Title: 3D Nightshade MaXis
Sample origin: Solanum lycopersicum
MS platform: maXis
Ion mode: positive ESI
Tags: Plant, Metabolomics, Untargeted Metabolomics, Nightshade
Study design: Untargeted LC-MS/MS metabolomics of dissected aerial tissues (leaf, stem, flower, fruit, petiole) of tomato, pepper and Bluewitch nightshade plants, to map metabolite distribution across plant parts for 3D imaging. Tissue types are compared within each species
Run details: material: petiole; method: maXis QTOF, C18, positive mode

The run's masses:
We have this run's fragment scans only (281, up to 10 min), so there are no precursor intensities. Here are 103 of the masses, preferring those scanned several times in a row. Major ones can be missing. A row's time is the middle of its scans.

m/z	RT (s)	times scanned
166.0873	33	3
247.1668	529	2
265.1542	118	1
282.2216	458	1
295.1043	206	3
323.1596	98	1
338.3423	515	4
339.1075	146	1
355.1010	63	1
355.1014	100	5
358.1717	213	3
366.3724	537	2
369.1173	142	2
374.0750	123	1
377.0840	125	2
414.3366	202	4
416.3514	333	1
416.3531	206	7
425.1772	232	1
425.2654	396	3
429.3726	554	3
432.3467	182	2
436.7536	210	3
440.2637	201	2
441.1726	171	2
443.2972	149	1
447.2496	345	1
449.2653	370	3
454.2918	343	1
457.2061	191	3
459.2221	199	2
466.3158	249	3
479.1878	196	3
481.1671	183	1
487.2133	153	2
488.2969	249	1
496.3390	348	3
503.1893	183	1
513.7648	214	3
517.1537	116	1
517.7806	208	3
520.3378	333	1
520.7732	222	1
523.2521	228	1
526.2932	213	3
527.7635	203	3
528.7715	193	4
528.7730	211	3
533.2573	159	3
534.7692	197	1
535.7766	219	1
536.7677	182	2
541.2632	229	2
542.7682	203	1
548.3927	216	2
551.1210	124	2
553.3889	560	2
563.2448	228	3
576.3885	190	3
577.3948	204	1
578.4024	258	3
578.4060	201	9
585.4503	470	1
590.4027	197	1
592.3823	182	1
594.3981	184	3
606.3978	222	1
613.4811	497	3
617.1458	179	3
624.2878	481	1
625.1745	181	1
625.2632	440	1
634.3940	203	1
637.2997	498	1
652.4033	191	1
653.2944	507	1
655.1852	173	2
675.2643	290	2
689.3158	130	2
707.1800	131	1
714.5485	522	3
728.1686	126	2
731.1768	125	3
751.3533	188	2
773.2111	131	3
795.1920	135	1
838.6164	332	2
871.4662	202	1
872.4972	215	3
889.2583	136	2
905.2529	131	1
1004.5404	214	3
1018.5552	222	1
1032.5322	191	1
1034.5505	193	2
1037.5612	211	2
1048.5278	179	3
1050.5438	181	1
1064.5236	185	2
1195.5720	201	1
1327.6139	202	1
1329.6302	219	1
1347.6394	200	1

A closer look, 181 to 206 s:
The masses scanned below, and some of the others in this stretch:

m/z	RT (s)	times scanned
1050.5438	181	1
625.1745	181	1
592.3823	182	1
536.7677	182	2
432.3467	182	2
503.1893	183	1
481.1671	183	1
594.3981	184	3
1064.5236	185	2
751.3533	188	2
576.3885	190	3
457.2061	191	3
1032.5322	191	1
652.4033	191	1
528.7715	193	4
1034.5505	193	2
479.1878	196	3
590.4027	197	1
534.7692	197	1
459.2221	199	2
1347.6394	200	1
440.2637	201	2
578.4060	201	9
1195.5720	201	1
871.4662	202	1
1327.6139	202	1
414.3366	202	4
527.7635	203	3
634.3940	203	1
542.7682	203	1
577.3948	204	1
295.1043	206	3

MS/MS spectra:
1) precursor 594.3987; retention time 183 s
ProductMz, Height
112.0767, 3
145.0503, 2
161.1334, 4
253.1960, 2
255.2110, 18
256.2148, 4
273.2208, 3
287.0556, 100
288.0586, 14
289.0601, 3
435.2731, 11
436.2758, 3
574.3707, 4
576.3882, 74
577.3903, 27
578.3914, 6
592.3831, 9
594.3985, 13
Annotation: Best ion formula, uncertain: C33H56NO8+. Class: Steroids and steroid derivatives.
Peaks: m/z 255.2110 C19H27+ | m/z 287.0556 C15H11O6+ | m/z 435.2731 C25H39O6+ | m/z 576.3882 C33H54NO7+ loss of H2O | m/z 594.3985 C33H56NO8+ precursor

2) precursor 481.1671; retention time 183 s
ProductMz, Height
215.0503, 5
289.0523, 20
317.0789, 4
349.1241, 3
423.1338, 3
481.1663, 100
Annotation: Likely formula C21H30O11 ([M+Na]+, ion C21H30NaO11+).
Peaks: m/z 289.0523 C9H14NaO9+ | m/z 349.1241 C16H22NaO7+ | m/z 481.1663 C21H30NaO11+ precursor

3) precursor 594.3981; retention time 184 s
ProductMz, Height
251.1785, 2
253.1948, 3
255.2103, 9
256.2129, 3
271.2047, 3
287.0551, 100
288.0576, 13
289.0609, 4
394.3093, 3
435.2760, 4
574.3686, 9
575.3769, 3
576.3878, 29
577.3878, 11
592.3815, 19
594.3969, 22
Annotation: Best ion formula, uncertain: C33H56NO8+.
Peaks: m/z 255.2103 C19H27+ | m/z 287.0551 C15H11O6+ | m/z 576.3878 C33H54NO7+ loss of H2O | m/z 594.3969 C33H56NO8+ precursor

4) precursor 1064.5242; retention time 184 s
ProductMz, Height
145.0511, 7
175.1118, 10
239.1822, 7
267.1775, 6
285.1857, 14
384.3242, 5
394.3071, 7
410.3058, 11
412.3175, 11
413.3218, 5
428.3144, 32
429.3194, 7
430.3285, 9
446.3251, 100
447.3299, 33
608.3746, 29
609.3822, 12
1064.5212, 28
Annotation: Likely formula C50H81NO23 ([M+H]+, ion C50H82NO23+). Class: Steroids and steroid derivatives. A better scan would help confirm this.
Peaks: m/z 145.0511 C6H9O4+ | m/z 175.1118 C12H15O+ | m/z 239.1822 C18H23+ | m/z 267.1775 C19H23O+ | m/z 285.1857 C19H25O2+ | m/z 410.3058 C27H40NO2+ | m/z 1064.5212 C50H82NO23+ precursor

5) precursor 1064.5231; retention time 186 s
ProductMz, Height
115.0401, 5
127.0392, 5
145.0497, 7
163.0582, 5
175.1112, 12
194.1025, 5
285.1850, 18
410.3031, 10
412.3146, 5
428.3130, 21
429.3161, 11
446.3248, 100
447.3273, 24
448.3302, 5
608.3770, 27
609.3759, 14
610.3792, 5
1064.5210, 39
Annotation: Likely formula C50H81NO23 ([M+H]+, ion C50H82NO23+). Class: Steroids and steroid derivatives.
Peaks: m/z 115.0401 C5H7O3+ | m/z 127.0392 C6H7O3+ | m/z 145.0497 C6H9O4+ | m/z 175.1112 C12H15O+ | m/z 194.1025 C7H16NO5+ | m/z 285.1850 C19H25O2+ | m/z 429.3161 C31H41O+ | m/z 608.3770 C33H54NO9+ | m/z 1064.5210 C50H82NO23+ precursor

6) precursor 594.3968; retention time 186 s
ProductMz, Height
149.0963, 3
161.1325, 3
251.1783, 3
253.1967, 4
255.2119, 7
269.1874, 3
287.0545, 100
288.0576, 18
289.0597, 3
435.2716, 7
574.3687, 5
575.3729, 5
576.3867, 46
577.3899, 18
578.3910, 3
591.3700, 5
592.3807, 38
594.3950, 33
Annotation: Best ion formula, uncertain: C33H56NO8+. Class: Steroids and steroid derivatives.
Peaks: m/z 255.2119 C19H27+ | m/z 287.0545 C15H11O6+ | m/z 576.3867 C33H54NO7+ loss of H2O

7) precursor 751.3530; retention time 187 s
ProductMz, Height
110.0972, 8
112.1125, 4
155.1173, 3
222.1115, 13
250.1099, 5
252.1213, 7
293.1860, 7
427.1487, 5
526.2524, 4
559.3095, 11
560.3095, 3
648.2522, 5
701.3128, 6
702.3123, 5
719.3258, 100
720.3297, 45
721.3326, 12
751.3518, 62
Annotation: By mass alone: 110.0972 C7H12N+. Ranked ion formulas (unconfirmed): C39H51N4O11+, score 0.09.

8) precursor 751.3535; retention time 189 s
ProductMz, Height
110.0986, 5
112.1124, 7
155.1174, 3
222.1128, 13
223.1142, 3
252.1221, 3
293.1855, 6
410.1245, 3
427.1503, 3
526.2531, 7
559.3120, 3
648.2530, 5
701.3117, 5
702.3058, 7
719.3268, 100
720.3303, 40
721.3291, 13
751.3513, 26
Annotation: Losses from the precursor: CH4O to 719.3268. By mass alone: 112.1124 C7H14N+. Ranked ion formulas (unconfirmed): C39H51N4O11+, score 0.10.

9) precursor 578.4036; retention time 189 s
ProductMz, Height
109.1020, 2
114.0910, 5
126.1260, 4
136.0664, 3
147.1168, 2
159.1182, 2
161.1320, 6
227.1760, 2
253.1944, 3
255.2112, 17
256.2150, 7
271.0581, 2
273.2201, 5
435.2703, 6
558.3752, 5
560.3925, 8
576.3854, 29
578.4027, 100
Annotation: Composition C33H56NO7+; not identified further. A better scan would help confirm this.

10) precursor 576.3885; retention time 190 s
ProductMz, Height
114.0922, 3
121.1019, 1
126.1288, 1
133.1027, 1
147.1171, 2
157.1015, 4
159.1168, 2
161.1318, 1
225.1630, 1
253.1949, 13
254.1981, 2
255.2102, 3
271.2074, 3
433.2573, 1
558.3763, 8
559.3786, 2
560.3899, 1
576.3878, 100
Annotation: [M+H]+ of C33H53NO7; a weak lead is 3beta-{O-glucopyranosyloxy}-22alphaN-spirosol-5-ene, CC1CCC2(NC1)OC1CC3C4CC=C5CC(OC6OC(CO)C(O)C(O)C6O)CCC5(C)C4CCC3(C)C1C2C or something close to it. Class: Steroids and steroid derivatives.
Peaks: m/z 114.0922 C6H12NO+ | m/z 121.1019 C9H13+ | m/z 126.1288 C8H16N+ | m/z 133.1027 C10H13+ | m/z 147.1171 C11H15+ | m/z 157.1015 C12H13+ | m/z 159.1168 C12H15+ | m/z 161.1318 C12H17+ | m/z 225.1630 C17H21+ | m/z 253.1949 C19H25+ | m/z 255.2102 C19H27+ | m/z 271.2074 C19H27O+ | m/z 433.2573 C25H37O6+ | m/z 558.3763 C33H52NO6+ loss of H2O | m/z 576.3878 C33H54NO7+ precursor

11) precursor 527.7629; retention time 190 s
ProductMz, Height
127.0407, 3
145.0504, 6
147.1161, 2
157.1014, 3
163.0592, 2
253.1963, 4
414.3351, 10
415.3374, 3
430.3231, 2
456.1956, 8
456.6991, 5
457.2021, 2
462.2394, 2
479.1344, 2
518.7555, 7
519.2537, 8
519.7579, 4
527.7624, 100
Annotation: Unknown.

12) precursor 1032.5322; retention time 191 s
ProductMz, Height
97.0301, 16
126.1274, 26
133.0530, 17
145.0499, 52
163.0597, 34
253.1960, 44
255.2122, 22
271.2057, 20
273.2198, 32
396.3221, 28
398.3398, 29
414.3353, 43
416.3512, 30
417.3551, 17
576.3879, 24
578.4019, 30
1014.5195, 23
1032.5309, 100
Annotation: By mass alone: 126.1274 C8H16N+, 97.0301 C5H5O2+.

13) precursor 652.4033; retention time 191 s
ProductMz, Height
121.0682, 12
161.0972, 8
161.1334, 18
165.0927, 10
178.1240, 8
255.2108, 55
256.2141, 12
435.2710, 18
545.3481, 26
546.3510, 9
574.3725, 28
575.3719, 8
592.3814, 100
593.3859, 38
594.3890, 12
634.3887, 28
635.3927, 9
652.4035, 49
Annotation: Likely formula C35H57NO10 ([M+H]+, ion C35H58NO10+).
Peaks: m/z 161.0972 C11H13O+ | m/z 161.1334 C12H17+ | m/z 165.0927 C10H13O2+ | m/z 178.1240 C11H16NO+ | m/z 255.2108 C19H27+ | m/z 545.3481 C32H49O7+ | m/z 592.3814 C33H54NO8+ loss of C2H4O2 | m/z 652.4035 C35H58NO10+ precursor
Chance of each structure for C35H57NO10 [M+H]+: CC(=O)OC1CC(CO)CNC12OC1CC3C4CCC5CC(OC6OC(CO)C(O)C(O)C6O)CCC5(C)C4CCC3(C)C1C2C (in silico), p=0.21 | not listed, p=0.79

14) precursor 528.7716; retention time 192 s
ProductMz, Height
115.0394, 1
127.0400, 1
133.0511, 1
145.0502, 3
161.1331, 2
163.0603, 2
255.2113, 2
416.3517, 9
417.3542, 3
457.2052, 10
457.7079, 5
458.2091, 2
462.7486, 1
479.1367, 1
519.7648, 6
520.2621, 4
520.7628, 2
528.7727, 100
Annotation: By mass alone: 161.1331 C12H17+, 115.0394 C5H7O3+.

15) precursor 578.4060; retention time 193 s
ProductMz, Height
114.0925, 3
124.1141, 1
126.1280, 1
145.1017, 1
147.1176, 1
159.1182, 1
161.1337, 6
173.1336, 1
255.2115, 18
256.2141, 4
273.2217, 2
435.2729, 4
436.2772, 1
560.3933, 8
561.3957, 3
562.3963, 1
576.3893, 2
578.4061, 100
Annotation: [M+H]+ of C33H55NO7; probably CC1CCC2(NC1)OC1CC3C4CCC5CC(OC6OC(CO)C(O)C(O)C6O)CCC5(C)C4CCC3(C)C1C2C or a near isomer. Class: Steroids and steroid derivatives.
Peaks: m/z 114.0925 C6H12NO+ | m/z 126.1280 C8H16N+ | m/z 145.1017 C11H13+ | m/z 147.1176 C11H15+ | m/z 159.1182 C12H15+ | m/z 161.1337 C12H17+ | m/z 255.2115 C19H27+ | m/z 273.2217 C19H29O+ | m/z 435.2729 C25H39O6+ | m/z 560.3933 C33H54NO6+ loss of H2O | m/z 578.4061 C33H56NO7+ precursor

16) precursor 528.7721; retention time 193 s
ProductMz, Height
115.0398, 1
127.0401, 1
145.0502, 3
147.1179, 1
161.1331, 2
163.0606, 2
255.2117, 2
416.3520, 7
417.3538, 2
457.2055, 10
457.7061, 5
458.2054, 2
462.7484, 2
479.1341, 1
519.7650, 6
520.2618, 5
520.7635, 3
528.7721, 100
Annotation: By mass alone: 161.1331 C12H17+, 147.1179 C11H15+, 115.0398 C5H7O3+.

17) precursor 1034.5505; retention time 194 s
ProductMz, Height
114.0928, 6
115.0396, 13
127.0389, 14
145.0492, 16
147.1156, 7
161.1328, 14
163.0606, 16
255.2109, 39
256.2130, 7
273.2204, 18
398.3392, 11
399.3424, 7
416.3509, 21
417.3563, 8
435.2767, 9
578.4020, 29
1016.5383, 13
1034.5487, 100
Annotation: [M+H]+ of C50H83NO21; probably Tomatine, CC1CCC2(NC1)OC1CC3C4CCC5CC(OC6OC(CO)C(OC7OC(CO)C(O)C(OC8OCC(O)C(O)C8O)C7OC7OC(CO)C(O)C(O)C7O)C(O)C6O)CCC5(C)C4CCC3(C)C1C2C or a near isomer. Class: Steroids and steroid derivatives.
Peaks: m/z 114.0928 C6H12NO+ | m/z 115.0396 C5H7O3+ | m/z 127.0389 C6H7O3+ | m/z 145.0492 C6H9O4+ | m/z 161.1328 C12H17+ | m/z 163.0606 C6H11O5+ | m/z 255.2109 C19H27+ | m/z 273.2204 C19H29O+ | m/z 435.2767 C25H39O6+ | m/z 1016.5383 C50H82NO20+ loss of H2O | m/z 1034.5487 C50H84NO21+ precursor

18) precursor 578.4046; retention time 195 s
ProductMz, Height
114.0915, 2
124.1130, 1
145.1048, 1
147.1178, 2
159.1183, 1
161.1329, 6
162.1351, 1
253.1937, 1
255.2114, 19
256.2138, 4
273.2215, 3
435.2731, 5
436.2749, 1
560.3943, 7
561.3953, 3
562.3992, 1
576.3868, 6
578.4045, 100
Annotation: [M+H]+ of C33H55NO7; a weak lead is CC1CCC2(NC1)OC1CC3C4CCC5CC(OC6OC(CO)C(O)C(O)C6O)CCC5(C)C4CCC3(C)C1C2C or something close to it. Class: Steroids and steroid derivatives.
Peaks: m/z 114.0915 C6H12NO+ | m/z 124.1130 C8H14N+ | m/z 147.1178 C11H15+ | m/z 159.1183 C12H15+ | m/z 161.1329 C12H17+ | m/z 255.2114 C19H27+ | m/z 273.2215 C19H29O+ | m/z 435.2731 C25H39O6+ | m/z 560.3943 C33H54NO6+ loss of H2O | m/z 578.4045 C33H56NO7+ precursor

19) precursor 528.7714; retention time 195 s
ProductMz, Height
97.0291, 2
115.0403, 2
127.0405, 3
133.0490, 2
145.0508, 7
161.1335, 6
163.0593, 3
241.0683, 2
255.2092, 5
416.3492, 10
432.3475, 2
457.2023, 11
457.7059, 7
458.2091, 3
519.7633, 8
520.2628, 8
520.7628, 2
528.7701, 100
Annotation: By mass alone: 161.1335 C12H17+.

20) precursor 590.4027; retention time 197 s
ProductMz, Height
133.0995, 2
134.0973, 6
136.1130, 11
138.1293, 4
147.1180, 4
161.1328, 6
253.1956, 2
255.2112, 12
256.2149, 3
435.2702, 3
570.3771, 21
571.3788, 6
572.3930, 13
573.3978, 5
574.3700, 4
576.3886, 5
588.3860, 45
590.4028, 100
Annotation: Losses from the precursor: H2O to 572.3930. By mass alone: 147.1180 C11H15+, 138.1293 C9H16N+, 136.1130 C9H14N+, 134.0973 C9H12N+. Ranked ion formulas (unconfirmed): C32H57NNaO7+, score 0.35; C41H52NO2+, score 0.20.

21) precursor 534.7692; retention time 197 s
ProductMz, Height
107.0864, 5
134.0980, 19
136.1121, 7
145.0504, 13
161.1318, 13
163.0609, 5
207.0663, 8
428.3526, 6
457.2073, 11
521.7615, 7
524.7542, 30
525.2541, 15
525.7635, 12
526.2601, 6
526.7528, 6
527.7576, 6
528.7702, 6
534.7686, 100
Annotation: By mass alone: 134.0980 C9H12N+, 107.0864 C8H11+.

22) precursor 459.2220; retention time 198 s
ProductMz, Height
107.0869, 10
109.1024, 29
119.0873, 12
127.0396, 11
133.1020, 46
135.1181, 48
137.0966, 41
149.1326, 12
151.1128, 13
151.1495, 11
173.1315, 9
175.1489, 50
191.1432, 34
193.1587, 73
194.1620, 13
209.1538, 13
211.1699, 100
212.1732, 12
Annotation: [M+H]+ of C22H34O10; a weak lead is CC1=CC(=O)CC(C)(C)C1CCC(C)OC1OC(COC(=O)CC(=O)O)C(O)C(O)C1O or something close to it. Class: Fatty Acyls.
Peaks: m/z 107.0869 C8H11+ | m/z 109.1024 C8H13+ | m/z 119.0873 C9H11+ | m/z 127.0396 C6H7O3+ | m/z 133.1020 C10H13+ | m/z 135.1181 C10H15+ | m/z 137.0966 C9H13O+ | m/z 149.1326 C11H17+ | m/z 151.1128 C10H15O+ | m/z 151.1495 C11H19+ | m/z 175.1489 C13H19+ | m/z 191.1432 C13H19O+ | m/z 193.1587 C13H21O+ | m/z 209.1538 C13H21O2+ | m/z 211.1699 C13H23O2+

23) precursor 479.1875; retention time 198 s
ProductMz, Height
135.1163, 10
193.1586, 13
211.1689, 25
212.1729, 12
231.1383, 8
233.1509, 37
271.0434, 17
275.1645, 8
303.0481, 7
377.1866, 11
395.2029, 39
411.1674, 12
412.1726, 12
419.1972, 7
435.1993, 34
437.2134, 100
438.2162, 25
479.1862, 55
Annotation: Likely formula C22H32O10 ([M+Na]+, ion C22H32NaO10+). A better scan would help confirm this.
Peaks: m/z 233.1509 C13H22NaO2+ | m/z 303.0481 C13H12NaO7+ | m/z 395.2029 C19H32NaO7+ loss of C3O3 | m/z 435.1993 C21H32NaO8+ loss of CO2 | m/z 479.1862 C22H32NaO10+ precursor
Chance of each structure for C22H32O10 [M+Na]+: CC1=CC(=O)CC(C)(C)C1C=CC(C)OC1OC(COC(=O)CC(=O)O)C(O)C(O)C1O (in silico), p=0.15 | not listed, p=0.85

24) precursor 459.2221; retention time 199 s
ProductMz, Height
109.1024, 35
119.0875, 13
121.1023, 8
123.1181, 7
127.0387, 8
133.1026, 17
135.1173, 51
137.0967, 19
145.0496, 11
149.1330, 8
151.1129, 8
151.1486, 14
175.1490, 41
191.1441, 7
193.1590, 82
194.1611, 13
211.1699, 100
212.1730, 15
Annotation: [M+H]+ of C22H34O10; a weak lead is CC1=CC(=O)CC(C)(C)C1CCC(C)OC1OC(COC(=O)CC(=O)O)C(O)C(O)C1O or something close to it. Class: Fatty Acyls.
Peaks: m/z 109.1024 C8H13+ | m/z 121.1023 C9H13+ | m/z 123.1181 C9H15+ | m/z 127.0387 C6H7O3+ | m/z 133.1026 C10H13+ | m/z 135.1173 C10H15+ | m/z 137.0967 C9H13O+ | m/z 145.0496 C6H9O4+ | m/z 149.1330 C11H17+ | m/z 151.1129 C10H15O+ | m/z 151.1486 C11H19+ | m/z 175.1490 C13H19+ | m/z 191.1441 C13H19O+ | m/z 193.1590 C13H21O+ | m/z 211.1699 C13H23O2+

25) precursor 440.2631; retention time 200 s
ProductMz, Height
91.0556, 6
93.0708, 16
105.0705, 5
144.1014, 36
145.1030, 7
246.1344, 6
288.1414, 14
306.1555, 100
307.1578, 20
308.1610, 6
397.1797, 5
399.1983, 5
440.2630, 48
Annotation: By mass alone: 105.0705 C8H9+, 93.0708 C7H9+, 91.0556 C7H7+. Ranked ion formulas (unconfirmed): C23H38NO7+, score 0.41.

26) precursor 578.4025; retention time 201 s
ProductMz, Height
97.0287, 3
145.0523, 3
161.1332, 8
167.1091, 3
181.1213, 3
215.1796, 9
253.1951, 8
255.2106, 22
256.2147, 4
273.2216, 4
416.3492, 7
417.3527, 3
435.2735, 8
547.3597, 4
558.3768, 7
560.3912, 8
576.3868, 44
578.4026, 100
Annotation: Composition C33H56NO7+; not identified further. Class: Steroids and steroid derivatives.
Peaks: m/z 97.0287 C5H5O2+ | m/z 161.1332 C12H17+ | m/z 215.1796 C16H23+ | m/z 253.1951 C19H25+ | m/z 255.2106 C19H27+ | m/z 273.2216 C19H29O+ | m/z 435.2735 C25H39O6+ | m/z 578.4026 C33H56NO7+ precursor

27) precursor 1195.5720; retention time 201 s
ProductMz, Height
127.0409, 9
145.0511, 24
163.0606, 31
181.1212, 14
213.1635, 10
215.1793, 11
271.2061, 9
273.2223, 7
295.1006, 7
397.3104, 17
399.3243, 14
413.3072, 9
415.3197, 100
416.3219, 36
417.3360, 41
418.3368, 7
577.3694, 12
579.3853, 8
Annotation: [M+H-H2O]+ of C56H92O28; a weak lead is CC(CCC1(O)OC2CC3C4CC=C5CC(OC6OC(CO)C(OC7OC(CO)C(O)C(OC8OCC(O)C(O)C8O)C7OC7OC(CO)C(O)C(O)C7O)C(O)C6O)CCC5(C)C4CCC3(C)C2C1C)COC1OC(CO)C(O)C(O)C1O or something close to it. Class: Steroids and steroid derivatives.
Peaks: m/z 145.0511 C6H9O4+ | m/z 163.0606 C6H11O5+ | m/z 213.1635 C16H21+ | m/z 215.1793 C16H23+ | m/z 271.2061 C19H27O+ | m/z 273.2223 C19H29O+ | m/z 397.3104 C27H41O2+ | m/z 399.3243 C27H43O2+ | m/z 413.3072 C27H41O3+ | m/z 415.3197 C27H43O3+ | m/z 417.3360 C27H45O3+

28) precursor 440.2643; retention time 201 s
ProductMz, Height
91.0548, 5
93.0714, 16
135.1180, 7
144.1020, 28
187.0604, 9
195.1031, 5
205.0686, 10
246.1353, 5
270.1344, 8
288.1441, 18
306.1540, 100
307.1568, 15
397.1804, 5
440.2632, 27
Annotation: Ranked ion formulas (unconfirmed): C23H38NO7+, score 0.61. Under C23H38NO7+: fragment formulas: 306.1540 C13H24NO7+, 288.1441 C13H22NO6+, 270.1344 C13H20NO5+, 246.1353 C11H20NO5+, 195.1031 C11H15O3+, 187.0604 C8H11O5+, 144.1020 C7H14NO2+, 135.1180 C10H15+, 93.0714 C7H9+, 91.0548 C7H7+.

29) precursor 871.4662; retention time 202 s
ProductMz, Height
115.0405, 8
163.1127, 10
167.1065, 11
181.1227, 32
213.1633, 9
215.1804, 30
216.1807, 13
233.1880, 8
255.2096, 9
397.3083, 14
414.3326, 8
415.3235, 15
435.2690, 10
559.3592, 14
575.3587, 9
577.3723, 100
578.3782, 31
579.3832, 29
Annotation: Likely formula C44H70O17 ([M+H]+, ion C44H71O17+). A better scan would help confirm this.
Peaks: m/z 115.0405 C5H7O3+ | m/z 163.1127 C11H15O+ | m/z 167.1065 C10H15O2+ | m/z 181.1227 C11H17O2+ | m/z 213.1633 C16H21+ | m/z 215.1804 C16H23+ | m/z 255.2096 C19H27+ | m/z 397.3083 C27H41O2+ | m/z 415.3235 C27H43O3+ | m/z 435.2690 C32H35O+ | m/z 575.3587 C33H51O8+ | m/z 577.3723 C33H53O8+
Chance of each structure for C44H70O17 [M+H]+: CC1=C(CCC(C)COC2OC(CO)C(O)C(O)C2O)OC2CC3C4CC=C5CC(OC6OC(CO)C(OC7OCC(O)C(O)C7O)C(O)C6O)CCC5(C)C4CCC3(C)C12, p=0.04 | Capsicoside C3, CC1CCC2(OC1)OC1CC3C4CC=C5CC(OC6OC(CO)C(OC7OC(CO)C(O)C(OC8OCC(O)C(O)C8O)C7O)C(O)C6O)CCC5(C)C4CCC3(C)C1C2C, p=0.04 | CC1CCC2(OC1)OC1CC3C4CC=C5CC(OC6OC(CO)C(OC7OC(COC8OCC(O)C(O)C8O)C(O)C(O)C7O)C(O)C6O)CCC5(C)C4CCC3(C)C1C2C (in silico), p=0.03 | not listed, p=0.89

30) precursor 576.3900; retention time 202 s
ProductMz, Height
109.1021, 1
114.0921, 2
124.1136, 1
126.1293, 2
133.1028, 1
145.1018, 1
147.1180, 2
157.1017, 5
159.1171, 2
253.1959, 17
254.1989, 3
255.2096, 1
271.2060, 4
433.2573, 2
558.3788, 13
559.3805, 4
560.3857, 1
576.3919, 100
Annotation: [M+H]+ of C33H53NO7; a weak lead is 3beta-{O-glucopyranosyloxy}-22alphaN-spirosol-5-ene, CC1CCC2(NC1)OC1CC3C4CC=C5CC(OC6OC(CO)C(O)C(O)C6O)CCC5(C)C4CCC3(C)C1C2C or something close to it.
Peaks: m/z 109.1021 C8H13+ | m/z 114.0921 C6H12NO+ | m/z 124.1136 C8H14N+ | m/z 126.1293 C8H16N+ | m/z 133.1028 C10H13+ | m/z 145.1018 C11H13+ | m/z 147.1180 C11H15+ | m/z 157.1017 C12H13+ | m/z 159.1171 C12H15+ | m/z 253.1959 C19H25+ | m/z 255.2096 C19H27+ | m/z 271.2060 C19H27O+ | m/z 433.2573 C25H37O6+ | m/z 558.3788 C33H52NO6+ loss of H2O | m/z 576.3919 C33H54NO7+ precursor

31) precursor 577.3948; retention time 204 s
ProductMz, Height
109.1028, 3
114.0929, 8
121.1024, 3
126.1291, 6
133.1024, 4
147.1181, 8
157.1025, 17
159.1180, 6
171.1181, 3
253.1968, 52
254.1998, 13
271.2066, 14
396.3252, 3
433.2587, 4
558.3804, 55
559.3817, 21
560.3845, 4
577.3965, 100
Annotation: By mass alone: 171.1181 C13H15+, 159.1180 C12H15+, 157.1025 C12H13+, 147.1181 C11H15+, 133.1024 C10H13+, 126.1291 C8H16N+, 121.1024 C9H13+, 114.0929 C6H12NO+, 109.1028 C8H13+.

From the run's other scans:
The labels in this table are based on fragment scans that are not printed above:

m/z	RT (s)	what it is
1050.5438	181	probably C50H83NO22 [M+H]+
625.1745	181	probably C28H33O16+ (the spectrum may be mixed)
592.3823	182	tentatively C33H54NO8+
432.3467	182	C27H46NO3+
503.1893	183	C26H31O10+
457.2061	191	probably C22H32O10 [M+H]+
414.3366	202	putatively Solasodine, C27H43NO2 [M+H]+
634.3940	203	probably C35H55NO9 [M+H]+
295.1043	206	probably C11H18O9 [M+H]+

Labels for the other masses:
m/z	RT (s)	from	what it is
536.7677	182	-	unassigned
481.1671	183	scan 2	probably C21H30O11 [M+Na]+
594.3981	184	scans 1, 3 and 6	tentatively C33H56NO8+
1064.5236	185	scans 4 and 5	probably C50H81NO23 [M+H]+
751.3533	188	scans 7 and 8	unassigned
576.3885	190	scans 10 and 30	tentatively 3beta-{O-glucopyranosyloxy}-22alphaN-spirosol-5-ene or an isomer, C33H53NO7 [M+H]+
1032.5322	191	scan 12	unassigned
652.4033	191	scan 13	probably C35H57NO10 [M+H]+
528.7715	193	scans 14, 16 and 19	unassigned
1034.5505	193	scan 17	likely Tomatine or an isomer, C50H83NO21 [M+H]+
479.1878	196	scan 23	probably C22H32O10 [M+Na]+
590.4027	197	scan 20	unassigned
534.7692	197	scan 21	unassigned
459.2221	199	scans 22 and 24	tentatively CC1=CC(=O)CC(C)(C)C1CCC(C)OC1OC(COC(=O)CC(=O)O)C(O)C(O)C1O or an isomer, C22H34O10 [M+H]+
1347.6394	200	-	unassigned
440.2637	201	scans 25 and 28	unassigned
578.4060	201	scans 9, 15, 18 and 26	likely CC1CCC2(NC1)OC1CC3C4CCC5CC(OC6OC(CO)C(O)C(O)C6O)CCC5(C)C4CCC3(C)C1C2C or an isomer, C33H55NO7 [M+H]+
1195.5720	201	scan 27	tentatively CC(CCC1(O)OC2CC3C4CC=C5CC(OC6OC(CO)C(OC7OC(CO)C(O)C(OC8OCC(O)C(O)C8O)C7OC7OC(CO)C(O)C(O)C7O)C(O)C6O)CCC5(C)C4CCC3(C)C2C1C)COC1OC(CO)C(O)C(O)C1O or an isomer, C56H92O28 [M+H-H2O]+
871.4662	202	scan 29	probably C44H70O17 [M+H]+
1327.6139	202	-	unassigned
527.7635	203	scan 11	unassigned
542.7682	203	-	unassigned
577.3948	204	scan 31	unassigned